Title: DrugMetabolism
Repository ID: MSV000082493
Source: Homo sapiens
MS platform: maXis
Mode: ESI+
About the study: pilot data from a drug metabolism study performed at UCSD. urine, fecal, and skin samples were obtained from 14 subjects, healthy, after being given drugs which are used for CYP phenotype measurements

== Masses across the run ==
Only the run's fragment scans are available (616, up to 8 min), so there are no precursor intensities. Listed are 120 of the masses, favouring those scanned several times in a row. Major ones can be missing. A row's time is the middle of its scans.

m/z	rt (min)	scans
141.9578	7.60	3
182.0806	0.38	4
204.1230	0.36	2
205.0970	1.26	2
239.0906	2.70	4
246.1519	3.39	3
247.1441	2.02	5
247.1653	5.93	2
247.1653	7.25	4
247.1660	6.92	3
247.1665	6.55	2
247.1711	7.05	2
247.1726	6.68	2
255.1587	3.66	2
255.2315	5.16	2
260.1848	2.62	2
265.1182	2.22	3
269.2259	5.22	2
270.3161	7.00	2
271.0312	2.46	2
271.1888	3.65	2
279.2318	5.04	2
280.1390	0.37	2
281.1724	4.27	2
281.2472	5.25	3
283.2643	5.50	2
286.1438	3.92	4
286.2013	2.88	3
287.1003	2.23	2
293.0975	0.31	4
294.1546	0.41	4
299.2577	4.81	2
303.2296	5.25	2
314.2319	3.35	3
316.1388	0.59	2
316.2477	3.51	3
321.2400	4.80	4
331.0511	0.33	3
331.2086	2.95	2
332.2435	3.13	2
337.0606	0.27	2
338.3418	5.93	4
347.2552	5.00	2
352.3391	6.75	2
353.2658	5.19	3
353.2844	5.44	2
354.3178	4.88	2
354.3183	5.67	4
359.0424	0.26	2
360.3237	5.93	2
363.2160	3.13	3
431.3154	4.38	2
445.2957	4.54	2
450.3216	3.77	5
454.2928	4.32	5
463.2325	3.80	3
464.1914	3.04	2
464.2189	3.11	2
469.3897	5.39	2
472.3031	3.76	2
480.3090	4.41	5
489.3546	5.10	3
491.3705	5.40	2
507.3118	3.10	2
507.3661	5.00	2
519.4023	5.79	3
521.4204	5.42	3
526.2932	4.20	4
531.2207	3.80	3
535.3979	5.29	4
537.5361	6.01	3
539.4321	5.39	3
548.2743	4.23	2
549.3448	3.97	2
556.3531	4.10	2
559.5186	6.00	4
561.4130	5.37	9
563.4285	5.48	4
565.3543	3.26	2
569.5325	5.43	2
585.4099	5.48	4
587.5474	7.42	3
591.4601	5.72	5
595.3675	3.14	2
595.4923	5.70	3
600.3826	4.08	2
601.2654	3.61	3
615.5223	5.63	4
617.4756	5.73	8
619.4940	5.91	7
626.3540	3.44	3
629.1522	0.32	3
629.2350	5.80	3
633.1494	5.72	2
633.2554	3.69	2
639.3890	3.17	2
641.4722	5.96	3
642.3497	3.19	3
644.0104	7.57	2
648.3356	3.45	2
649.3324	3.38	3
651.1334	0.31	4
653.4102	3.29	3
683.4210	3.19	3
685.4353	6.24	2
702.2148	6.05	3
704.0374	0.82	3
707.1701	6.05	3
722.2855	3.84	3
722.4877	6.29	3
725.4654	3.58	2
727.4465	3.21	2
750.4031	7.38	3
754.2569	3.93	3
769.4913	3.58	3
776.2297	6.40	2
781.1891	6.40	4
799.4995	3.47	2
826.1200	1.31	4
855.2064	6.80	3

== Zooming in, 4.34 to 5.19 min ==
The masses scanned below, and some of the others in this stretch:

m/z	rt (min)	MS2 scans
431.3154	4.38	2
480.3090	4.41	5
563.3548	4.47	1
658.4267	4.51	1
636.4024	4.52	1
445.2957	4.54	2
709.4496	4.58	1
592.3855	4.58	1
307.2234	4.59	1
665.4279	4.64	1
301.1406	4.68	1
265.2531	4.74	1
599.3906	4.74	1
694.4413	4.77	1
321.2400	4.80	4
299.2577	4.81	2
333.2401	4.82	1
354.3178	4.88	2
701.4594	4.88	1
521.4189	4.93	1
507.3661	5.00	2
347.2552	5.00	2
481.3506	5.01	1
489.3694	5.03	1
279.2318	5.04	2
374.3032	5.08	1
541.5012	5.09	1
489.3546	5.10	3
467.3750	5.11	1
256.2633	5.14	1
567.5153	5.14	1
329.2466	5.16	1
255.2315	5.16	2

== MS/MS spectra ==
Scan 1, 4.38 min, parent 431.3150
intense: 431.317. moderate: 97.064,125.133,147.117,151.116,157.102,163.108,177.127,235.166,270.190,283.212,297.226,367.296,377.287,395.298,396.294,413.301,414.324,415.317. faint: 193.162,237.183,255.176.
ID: The ion is C27H43O4+.

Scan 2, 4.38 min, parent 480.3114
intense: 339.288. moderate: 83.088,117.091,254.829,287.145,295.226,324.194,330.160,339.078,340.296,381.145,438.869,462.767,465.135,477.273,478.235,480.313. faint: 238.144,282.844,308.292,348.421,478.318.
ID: Tentative composition C23H47NO7P+. Confidence 0.76. Likely class: Glycerophospholipids.
Annotated peaks: 117.091 C6H13O2+; 238.144 C13H20NO3+; 295.226 C18H31O3+; 308.292 C20H38NO+ (C3H9O6P lost); 324.194 C14H31NO5P+ (C9H16O2 lost); 339.288 C21H39O3+ (C2H8NO4P lost)

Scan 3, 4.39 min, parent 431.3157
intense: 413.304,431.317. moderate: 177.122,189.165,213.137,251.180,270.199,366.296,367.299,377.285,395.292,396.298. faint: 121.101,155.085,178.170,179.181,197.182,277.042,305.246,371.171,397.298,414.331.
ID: The ion is C27H43O4+.

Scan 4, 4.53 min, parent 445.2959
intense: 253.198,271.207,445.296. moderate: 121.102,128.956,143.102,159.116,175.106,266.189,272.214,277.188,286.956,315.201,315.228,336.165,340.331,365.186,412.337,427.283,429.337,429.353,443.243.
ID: Tentative composition C27H41O5+.

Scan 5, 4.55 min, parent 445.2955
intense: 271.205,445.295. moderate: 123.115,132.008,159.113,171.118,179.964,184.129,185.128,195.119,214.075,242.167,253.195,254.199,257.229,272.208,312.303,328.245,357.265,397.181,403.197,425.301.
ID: Tentative composition C27H41O5+. Confidence 0.56. Likely class: Steroids and steroid derivatives.
Annotated peaks: 123.115 C9H15+; 253.195 C19H25+ (C8H16O5 lost); 271.205 C19H27O+ (C8H14O4 lost); 357.265 C20H37O5+ (C7H4 lost); 445.295 precursor
Ranked candidates for C27H40O5 [M+H]+: CC12CCC3C(CC=C4CC(OC(=O)CCCCCCC(=O)O)CCC43C)C1CCC2=O (36%); something else (64%)

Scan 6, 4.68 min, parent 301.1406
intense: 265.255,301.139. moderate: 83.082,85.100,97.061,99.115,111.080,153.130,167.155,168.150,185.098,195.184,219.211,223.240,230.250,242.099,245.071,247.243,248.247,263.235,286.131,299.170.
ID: Tentative composition C16H22NaO4+. A better scan would help confirm this. Some main peaks are unassigned, so the spectrum may be mixed.

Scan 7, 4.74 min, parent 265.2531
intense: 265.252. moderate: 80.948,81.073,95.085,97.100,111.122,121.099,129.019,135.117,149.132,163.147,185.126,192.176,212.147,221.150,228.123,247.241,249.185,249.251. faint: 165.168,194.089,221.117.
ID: The ion is C18H33O+.

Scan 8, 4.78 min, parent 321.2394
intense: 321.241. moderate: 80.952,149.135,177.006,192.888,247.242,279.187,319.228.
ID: Tentative composition C20H33O3+. A better scan would help confirm this.

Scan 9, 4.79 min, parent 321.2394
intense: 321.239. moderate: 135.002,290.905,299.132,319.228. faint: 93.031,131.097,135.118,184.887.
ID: Tentative composition C20H33O3+. A better scan would help confirm this.

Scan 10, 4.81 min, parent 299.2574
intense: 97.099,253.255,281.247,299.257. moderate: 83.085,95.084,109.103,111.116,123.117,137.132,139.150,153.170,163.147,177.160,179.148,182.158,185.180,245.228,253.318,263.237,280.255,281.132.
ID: The ion is C18H35O3+.

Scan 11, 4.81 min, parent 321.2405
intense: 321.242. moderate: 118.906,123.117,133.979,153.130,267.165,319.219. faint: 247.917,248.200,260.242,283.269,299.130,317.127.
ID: Tentative composition C20H33O3+. A better scan would help confirm this.

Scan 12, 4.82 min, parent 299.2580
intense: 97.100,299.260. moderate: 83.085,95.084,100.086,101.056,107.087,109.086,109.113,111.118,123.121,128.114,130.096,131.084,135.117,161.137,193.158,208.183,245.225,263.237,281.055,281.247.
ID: The ion is C18H35O3+.

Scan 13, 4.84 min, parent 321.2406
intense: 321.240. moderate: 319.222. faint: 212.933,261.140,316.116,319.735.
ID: Tentative composition C20H33O3+. A better scan would help confirm this.

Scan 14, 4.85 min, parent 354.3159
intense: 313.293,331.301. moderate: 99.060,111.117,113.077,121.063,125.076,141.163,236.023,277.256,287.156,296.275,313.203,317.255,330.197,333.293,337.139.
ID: Low-mass fragments fit 141.163 C10H21+, 111.117 C8H15+.

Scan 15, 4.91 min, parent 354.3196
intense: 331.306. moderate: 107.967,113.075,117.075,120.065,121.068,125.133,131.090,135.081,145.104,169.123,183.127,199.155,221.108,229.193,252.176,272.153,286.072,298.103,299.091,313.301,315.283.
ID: Low-mass fragments fit 125.133 C9H17+, 120.065 C4H10NO3+.

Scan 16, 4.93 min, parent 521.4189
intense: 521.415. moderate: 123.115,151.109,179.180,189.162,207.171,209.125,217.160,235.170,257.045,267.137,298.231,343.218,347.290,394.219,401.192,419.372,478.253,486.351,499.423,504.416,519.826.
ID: Tentative composition C32H57O5+. A better scan would help confirm this.

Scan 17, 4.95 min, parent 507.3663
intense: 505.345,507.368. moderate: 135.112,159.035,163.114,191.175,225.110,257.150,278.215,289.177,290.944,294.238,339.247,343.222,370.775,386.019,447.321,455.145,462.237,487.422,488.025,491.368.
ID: Tentative composition C30H51O6+. A better scan would help confirm this.

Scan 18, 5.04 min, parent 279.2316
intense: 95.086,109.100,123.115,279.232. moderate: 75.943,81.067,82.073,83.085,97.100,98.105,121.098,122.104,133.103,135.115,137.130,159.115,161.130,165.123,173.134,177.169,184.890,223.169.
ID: Ion C18H31O2+, likely [M+H]+ of C18H30O2; structure open. Confidence 0.78.
Annotated peaks: 83.085 C6H11+ (C12H20O2 lost); 95.086 C7H11+ (C11H20O2 lost); 97.100 C7H13+ (C11H18O2 lost); 109.100 C8H13+ (C10H18O2 lost); 123.115 C9H15+ (C9H16O2 lost); 135.115 C10H15+ (C8H16O2 lost); 223.169 C14H23O2+ (C4H8 lost); 279.232 precursor

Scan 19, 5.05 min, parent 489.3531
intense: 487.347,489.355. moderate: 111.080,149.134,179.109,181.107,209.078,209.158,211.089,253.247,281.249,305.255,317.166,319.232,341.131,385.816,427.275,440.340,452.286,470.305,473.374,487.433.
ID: Tentative composition C30H49O5+. A better scan would help confirm this.

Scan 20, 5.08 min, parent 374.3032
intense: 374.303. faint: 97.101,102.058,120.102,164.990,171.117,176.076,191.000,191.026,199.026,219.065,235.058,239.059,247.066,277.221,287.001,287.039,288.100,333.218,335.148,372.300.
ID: The ion is C22H41NNaO2+. This ion alone may not settle the call.

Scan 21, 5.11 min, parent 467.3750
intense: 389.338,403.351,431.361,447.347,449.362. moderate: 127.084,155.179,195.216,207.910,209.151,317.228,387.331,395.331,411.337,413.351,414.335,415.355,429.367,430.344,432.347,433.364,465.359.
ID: Tentative composition C28H51O5+. A better scan would help confirm this. Some main peaks are unassigned, so the spectrum may be mixed.

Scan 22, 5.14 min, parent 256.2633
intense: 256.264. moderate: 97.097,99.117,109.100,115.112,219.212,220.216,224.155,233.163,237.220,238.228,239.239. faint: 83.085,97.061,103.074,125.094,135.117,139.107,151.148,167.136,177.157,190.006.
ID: Tentative composition C16H34NO+.

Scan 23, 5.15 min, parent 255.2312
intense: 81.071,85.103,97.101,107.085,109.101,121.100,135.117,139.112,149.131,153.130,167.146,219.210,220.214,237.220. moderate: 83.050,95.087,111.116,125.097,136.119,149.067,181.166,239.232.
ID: The ion is C16H31O2+. Confidence 1.00.
Annotated peaks: 81.071 C6H9+ (C10H22O2 lost); 83.050 C5H7O+ (C11H24O lost); 85.103 C6H13+ (C10H18O2 lost); 95.087 C7H11+ (C9H20O2 lost); 97.101 C7H13+ (C9H18O2 lost); 107.085 C8H11+; 109.101 C8H13+ (C8H18O2 lost); 111.116 C8H15+ (C8H16O2 lost); 121.100 C9H13+; 125.097 C8H13O+ (C8H18O lost); 135.117 C10H15+; 139.112 C9H15O+ (C7H16O lost); 219.210 C16H27+ (2 H2O lost); 237.220 C16H29O+ (H2O lost)

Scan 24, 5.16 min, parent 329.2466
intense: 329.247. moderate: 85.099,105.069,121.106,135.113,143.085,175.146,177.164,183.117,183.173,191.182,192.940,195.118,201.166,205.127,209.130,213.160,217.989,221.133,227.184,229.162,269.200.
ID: Tentative composition C22H33O2+. A better scan would help confirm this.

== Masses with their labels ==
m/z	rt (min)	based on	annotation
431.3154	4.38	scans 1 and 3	probably C27H43O4+
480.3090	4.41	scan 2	tentatively C23H47NO7P+
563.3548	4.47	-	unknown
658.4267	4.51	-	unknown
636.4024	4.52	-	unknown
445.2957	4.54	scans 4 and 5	tentatively C27H41O5+
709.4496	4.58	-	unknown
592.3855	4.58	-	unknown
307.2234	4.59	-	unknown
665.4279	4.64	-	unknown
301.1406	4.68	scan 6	tentatively C16H22NaO4+ (the spectrum may be mixed)
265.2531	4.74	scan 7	probably C18H33O+
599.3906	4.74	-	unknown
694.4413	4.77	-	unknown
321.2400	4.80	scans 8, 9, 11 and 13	tentatively C20H33O3+
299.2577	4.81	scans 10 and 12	probably C18H35O3+
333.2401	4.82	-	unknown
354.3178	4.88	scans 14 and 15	unknown
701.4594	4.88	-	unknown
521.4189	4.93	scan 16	tentatively C32H57O5+
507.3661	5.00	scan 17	tentatively C30H51O6+
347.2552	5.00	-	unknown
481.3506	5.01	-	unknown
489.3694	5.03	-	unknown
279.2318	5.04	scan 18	probably C18H30O2 [M+H]+
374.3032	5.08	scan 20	probably C22H41NNaO2+
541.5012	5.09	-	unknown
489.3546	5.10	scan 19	tentatively C30H49O5+
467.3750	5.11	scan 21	tentatively C28H51O5+ (the spectrum may be mixed)
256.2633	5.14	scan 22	tentatively C16H34NO+
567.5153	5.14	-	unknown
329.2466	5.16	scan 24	tentatively C22H33O2+
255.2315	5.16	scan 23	C16H31O2+